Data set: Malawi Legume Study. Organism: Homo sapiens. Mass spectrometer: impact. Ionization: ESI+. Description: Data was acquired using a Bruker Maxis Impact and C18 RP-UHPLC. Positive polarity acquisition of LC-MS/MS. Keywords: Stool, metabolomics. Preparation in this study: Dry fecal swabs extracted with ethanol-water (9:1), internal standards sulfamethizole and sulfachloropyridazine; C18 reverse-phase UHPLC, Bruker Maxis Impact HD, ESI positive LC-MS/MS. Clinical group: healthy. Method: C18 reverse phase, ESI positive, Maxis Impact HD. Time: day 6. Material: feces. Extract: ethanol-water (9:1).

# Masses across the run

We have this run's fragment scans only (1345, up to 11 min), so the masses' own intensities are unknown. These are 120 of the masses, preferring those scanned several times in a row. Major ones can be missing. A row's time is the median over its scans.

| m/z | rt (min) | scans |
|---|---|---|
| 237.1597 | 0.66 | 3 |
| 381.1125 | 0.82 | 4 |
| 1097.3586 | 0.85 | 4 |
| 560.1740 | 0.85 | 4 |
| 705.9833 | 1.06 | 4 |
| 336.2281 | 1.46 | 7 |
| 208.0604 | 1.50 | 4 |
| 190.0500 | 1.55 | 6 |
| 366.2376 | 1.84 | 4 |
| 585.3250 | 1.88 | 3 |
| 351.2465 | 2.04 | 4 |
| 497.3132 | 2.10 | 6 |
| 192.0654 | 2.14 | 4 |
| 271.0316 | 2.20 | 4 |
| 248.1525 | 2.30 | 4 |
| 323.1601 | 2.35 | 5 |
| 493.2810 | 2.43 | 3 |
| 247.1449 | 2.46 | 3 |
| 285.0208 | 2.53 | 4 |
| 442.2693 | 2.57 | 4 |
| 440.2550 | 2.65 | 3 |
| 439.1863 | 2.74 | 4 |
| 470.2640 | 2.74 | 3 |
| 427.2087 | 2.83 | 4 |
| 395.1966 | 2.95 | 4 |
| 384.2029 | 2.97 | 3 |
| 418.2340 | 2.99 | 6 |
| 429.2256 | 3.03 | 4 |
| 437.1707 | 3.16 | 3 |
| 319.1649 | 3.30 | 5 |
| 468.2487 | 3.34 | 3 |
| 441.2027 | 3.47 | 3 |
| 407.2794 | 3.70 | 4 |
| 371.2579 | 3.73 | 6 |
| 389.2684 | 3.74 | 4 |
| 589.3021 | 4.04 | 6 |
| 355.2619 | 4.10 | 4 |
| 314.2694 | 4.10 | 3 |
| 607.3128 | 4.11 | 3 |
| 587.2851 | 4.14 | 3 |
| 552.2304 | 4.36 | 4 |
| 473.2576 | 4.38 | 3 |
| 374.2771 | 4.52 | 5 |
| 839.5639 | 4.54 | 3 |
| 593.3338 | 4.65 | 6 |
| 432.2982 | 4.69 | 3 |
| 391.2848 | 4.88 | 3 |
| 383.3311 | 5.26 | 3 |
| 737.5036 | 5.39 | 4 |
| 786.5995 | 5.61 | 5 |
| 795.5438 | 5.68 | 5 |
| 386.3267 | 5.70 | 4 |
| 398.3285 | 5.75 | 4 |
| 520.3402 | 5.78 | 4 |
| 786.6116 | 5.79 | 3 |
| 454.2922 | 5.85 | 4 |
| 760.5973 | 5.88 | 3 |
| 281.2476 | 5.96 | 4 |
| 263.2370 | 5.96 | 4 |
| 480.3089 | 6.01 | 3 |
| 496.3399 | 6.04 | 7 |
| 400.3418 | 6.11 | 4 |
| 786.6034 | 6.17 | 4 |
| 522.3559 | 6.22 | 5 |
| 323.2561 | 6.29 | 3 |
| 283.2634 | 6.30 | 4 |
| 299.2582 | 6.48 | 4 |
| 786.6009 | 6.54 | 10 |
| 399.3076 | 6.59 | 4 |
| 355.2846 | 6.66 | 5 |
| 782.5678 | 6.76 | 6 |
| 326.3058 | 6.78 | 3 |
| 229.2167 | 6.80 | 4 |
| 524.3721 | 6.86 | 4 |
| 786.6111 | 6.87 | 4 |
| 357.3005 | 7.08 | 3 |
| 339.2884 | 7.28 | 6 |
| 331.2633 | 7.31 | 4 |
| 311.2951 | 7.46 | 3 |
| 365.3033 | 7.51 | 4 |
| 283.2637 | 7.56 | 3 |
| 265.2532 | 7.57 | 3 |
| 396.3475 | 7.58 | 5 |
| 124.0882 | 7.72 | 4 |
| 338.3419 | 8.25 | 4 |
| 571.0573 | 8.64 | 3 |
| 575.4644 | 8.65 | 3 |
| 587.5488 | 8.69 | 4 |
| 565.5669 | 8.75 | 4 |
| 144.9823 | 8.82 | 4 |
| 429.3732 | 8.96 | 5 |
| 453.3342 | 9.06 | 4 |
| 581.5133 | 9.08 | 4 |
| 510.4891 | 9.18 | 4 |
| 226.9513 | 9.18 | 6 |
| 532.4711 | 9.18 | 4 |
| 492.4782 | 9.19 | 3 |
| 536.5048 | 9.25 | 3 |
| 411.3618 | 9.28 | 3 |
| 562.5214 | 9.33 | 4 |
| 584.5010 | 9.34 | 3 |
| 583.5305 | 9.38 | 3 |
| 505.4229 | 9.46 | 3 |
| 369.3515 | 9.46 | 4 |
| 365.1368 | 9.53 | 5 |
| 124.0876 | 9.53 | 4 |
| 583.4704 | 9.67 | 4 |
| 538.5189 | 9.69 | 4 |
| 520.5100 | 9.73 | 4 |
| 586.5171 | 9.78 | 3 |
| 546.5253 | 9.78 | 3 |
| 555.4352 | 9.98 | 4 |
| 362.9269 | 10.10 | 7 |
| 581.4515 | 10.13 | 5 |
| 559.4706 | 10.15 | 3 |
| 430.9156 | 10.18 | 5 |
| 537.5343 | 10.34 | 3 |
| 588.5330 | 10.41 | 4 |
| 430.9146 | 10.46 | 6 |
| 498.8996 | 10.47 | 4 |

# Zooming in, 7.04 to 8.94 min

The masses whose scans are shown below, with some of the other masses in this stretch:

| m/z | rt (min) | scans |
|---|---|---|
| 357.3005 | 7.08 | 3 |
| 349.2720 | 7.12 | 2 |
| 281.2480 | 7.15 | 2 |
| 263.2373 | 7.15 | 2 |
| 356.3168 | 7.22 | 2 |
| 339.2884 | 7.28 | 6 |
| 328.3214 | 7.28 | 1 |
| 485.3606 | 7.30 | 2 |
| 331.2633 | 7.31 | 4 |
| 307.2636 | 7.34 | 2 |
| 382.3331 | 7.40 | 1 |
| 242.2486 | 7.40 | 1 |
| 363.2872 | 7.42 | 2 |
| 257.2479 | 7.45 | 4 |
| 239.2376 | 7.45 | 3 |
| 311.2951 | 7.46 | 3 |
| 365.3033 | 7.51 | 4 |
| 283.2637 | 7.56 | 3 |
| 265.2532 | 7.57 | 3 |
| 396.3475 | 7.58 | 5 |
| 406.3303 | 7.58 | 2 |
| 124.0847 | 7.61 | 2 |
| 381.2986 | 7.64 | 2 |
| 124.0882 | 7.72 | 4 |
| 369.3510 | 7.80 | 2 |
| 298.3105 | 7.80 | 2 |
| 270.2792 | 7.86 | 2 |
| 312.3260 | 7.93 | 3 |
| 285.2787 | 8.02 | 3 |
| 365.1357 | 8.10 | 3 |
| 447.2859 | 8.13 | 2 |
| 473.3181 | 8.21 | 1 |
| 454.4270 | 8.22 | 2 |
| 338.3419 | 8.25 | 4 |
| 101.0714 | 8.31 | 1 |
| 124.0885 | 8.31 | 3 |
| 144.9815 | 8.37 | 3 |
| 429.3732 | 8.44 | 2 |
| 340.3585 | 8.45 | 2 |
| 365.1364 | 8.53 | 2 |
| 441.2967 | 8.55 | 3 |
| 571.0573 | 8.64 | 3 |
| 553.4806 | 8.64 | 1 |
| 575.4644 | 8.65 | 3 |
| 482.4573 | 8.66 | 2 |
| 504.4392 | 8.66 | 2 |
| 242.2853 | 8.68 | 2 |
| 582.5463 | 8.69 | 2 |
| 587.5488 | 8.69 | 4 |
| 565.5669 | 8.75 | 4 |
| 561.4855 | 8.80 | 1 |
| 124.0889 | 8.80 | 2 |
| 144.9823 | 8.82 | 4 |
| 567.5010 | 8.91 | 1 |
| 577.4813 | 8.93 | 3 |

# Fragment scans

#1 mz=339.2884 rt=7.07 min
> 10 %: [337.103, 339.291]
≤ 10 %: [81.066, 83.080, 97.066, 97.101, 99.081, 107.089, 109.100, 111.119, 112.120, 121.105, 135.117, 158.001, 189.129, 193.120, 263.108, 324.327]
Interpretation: The ion is C21H39O3+. A better scan would help confirm this. Some main peaks are unassigned, so the spectrum may be mixed.

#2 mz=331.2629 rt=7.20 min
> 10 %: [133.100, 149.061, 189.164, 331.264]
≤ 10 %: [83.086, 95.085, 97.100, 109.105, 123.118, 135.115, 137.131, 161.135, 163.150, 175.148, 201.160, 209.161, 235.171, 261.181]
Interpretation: The ion is C22H35O2+.

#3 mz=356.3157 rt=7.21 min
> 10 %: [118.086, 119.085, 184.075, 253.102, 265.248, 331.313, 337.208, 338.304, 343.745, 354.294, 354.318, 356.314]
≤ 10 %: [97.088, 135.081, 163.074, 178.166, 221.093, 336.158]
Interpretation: The ion is C21H42NO3+.

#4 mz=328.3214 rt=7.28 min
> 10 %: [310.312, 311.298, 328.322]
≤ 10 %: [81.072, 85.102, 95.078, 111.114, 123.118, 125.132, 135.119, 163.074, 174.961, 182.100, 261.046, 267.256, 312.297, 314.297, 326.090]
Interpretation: [M+H]+ of C20H41NO2; a weak lead is NAE 18:0, CCCCCCCCCCCCCCCCCC(=O)NCCO or something close to it.

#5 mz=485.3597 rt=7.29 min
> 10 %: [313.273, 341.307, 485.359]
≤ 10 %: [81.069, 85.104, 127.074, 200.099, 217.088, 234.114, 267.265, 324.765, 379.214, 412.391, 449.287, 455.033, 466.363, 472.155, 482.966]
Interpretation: Tentative composition C29H50NaO4+. Another ion of the same compound would help confirm this.

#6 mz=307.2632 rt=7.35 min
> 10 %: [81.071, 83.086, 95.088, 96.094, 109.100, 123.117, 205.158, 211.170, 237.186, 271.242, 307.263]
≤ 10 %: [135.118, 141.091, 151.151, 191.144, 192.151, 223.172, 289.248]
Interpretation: Fragments with one fitting formula: 123.117 C9H15+, 83.086 C6H11+. No confident formula. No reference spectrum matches.

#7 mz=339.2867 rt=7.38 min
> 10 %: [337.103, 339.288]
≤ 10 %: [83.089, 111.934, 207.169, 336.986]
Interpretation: Tentative composition C19H40NaO3+. Another ion of the same compound would help confirm this. Some main peaks are unassigned, so the spectrum may be mixed.

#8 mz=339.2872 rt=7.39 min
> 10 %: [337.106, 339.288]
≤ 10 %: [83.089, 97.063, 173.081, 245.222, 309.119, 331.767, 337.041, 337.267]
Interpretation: The ion is C19H40NaO3+. Another ion of the same compound would help confirm this.

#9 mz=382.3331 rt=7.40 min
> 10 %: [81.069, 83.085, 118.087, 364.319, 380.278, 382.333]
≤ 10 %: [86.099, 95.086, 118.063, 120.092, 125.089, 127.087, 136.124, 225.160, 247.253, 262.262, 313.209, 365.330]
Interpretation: Tentatively the lipid FA 18:1 amide of valine (C23H43NO3, [M+H]+). A better scan would help confirm this. Estimated probability 0.53.
Peak assignments: 382.333: precursor; 118.087: C5H12NO2+; 95.086: C7H11+

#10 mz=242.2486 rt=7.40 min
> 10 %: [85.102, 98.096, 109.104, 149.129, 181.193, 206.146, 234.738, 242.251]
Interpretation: Tentative composition C15H32NO+. A better scan would help confirm this.

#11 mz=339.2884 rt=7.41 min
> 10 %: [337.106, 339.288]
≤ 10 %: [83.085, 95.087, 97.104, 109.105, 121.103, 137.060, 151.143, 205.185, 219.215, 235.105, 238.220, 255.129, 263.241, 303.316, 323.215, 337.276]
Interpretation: Tentative composition C21H39O3+. A better scan would help confirm this. Some main peaks are unassigned, so the spectrum may be mixed.

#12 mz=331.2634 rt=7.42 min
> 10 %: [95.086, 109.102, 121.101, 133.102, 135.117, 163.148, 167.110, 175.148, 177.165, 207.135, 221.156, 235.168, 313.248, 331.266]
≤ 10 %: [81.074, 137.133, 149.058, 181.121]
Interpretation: The ion is C22H35O2+.

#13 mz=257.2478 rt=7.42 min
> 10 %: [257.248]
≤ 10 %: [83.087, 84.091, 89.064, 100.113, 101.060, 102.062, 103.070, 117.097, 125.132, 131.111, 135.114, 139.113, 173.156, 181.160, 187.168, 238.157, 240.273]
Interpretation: The ion is C16H33O2+.

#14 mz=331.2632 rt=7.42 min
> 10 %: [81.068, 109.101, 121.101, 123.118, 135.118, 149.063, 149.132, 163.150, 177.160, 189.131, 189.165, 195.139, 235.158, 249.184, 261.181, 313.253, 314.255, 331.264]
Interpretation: The ion is C22H35O2+.

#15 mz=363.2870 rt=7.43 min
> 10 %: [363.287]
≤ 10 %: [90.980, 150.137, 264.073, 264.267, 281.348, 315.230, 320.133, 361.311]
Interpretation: Tentative composition C21H40NaO3+. Another ion of the same compound would help confirm this.

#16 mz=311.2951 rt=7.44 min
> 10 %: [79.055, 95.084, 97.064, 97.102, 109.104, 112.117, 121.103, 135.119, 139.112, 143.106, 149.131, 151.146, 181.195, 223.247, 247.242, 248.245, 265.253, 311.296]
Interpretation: Ion C20H39O2+, likely [M+H]+ of C20H38O2; structure open.

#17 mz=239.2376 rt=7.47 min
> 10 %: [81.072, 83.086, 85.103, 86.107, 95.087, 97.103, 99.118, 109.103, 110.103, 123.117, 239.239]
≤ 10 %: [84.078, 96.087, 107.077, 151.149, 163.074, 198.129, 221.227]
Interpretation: The ion is C16H31O+. A better scan would help confirm this.

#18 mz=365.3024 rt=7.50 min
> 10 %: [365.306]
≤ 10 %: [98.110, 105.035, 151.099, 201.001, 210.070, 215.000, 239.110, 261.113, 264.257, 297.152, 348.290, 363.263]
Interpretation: Tentative composition C21H42NaO3+. A better scan would help confirm this.

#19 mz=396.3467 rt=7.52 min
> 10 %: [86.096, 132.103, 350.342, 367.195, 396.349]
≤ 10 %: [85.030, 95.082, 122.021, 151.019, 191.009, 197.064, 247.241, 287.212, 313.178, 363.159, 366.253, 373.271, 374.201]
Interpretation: Tentatively the lipid FA 18:1 amide of leucine (C24H45NO3, [M+H]+). Estimated probability 0.58.
Peak assignments: 396.349: precursor; 350.342: C23H44NO+; 132.103: C6H14NO2+; 86.096: C5H12N+

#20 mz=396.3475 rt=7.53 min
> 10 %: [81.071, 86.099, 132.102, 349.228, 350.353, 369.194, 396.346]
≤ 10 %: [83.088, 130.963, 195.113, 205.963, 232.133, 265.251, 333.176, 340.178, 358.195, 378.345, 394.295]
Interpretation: The ion is C24H46NO3+. Some main peaks are unassigned, so the spectrum may be mixed.

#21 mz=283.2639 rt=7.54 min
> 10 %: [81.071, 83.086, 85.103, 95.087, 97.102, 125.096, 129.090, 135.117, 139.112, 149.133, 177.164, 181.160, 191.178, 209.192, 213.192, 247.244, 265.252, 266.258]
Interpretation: The ion is C18H35O2+. A better scan would help confirm this.

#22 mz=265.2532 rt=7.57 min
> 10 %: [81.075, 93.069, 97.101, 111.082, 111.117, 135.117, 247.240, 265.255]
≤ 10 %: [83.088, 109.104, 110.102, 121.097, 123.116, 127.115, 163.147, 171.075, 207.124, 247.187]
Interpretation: The ion is C18H33O+.

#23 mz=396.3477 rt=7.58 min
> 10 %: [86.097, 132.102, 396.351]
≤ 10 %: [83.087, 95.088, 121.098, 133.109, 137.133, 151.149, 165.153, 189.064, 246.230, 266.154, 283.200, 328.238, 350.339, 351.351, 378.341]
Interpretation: Probably FA 18:1 amide of leucine, C24H45NO3, as [M+H]+. A better scan would help confirm this. Estimated probability 0.71.
Peak assignments: 396.351: precursor; 137.133: C10H17+; 132.102: C6H14NO2+; 86.097: C5H12N+

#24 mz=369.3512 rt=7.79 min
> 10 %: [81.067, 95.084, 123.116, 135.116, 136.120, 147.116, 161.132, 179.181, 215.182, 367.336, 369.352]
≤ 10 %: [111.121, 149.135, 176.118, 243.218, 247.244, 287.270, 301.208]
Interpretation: Tentative composition C27H45+.

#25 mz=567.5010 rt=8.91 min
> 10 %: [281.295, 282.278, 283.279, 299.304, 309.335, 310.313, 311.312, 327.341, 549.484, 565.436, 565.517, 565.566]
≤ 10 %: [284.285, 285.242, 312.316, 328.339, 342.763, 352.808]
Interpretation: Tentative composition C35H67O5+. The call may need more than this one scan. Some main peaks are unassigned, so the spectrum may be mixed.

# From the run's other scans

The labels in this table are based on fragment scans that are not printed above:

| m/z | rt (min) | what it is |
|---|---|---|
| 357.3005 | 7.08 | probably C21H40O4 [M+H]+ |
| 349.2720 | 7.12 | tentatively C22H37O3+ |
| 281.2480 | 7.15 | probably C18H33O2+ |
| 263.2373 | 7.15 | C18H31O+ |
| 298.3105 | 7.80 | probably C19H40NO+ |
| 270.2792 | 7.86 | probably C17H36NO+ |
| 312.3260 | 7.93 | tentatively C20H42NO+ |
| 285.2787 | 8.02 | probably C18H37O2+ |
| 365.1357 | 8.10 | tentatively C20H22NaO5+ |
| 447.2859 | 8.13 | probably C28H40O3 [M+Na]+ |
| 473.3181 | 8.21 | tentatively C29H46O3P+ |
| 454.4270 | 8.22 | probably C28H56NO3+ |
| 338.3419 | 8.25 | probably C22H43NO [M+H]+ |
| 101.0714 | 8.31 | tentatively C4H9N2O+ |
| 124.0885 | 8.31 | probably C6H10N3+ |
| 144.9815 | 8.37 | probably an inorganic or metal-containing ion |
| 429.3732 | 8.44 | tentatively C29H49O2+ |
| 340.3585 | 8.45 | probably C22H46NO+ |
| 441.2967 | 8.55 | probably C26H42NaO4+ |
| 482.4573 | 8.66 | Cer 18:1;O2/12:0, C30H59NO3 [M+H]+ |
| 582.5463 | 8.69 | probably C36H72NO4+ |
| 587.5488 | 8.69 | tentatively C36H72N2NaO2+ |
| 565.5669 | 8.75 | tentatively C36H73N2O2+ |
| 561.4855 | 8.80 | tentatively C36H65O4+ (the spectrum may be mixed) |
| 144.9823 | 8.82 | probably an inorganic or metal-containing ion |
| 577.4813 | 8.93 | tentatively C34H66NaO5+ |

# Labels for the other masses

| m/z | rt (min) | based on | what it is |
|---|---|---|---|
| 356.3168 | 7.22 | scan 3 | probably C21H42NO3+ |
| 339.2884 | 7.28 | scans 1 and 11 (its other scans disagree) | probably C21H39O3+ (the spectrum may be mixed) |
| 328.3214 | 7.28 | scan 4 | tentatively NAE 18:0 or an isomer, C20H41NO2 [M+H]+ |
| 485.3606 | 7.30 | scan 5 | tentatively C29H50NaO4+ |
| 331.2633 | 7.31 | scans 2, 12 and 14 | probably C22H35O2+ |
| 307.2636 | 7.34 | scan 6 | unassigned |
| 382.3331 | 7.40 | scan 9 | tentatively FA 18:1 amide of valine, C23H43NO3 [M+H]+ |
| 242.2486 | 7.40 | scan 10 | tentatively C15H32NO+ |
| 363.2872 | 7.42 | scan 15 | tentatively C21H40NaO3+ |
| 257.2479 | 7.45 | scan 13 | probably C16H33O2+ |
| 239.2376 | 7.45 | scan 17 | probably C16H31O+ |
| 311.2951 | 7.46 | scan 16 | probably C20H38O2 [M+H]+ |
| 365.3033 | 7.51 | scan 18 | tentatively C21H42NaO3+ |
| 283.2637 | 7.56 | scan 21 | probably C18H35O2+ |
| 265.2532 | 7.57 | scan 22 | probably C18H33O+ |
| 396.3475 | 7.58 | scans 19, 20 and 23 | likely FA 18:1 amide of leucine, C24H45NO3 [M+H]+ |
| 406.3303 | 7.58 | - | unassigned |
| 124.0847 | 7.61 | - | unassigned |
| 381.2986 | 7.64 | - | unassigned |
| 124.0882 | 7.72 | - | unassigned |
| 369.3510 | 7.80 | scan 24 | tentatively C27H45+ |
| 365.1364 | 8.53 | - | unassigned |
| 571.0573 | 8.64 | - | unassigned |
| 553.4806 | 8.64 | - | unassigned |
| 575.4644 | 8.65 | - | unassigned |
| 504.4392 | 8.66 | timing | probably [M+Na]+ of the molecule that gives 482.4573 (Cer 18:1;O2/12:0) |
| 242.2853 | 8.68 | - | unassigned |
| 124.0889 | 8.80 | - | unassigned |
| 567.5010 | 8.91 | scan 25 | tentatively C35H67O5+ (the spectrum may be mixed) |

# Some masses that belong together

- At 8.66 min, 2 masses probably come from one molecule, Cer 18:1;O2/12:0 (C30H59NO3): 482.4573 [M+H]+ and 504.4392 [M+Na]+.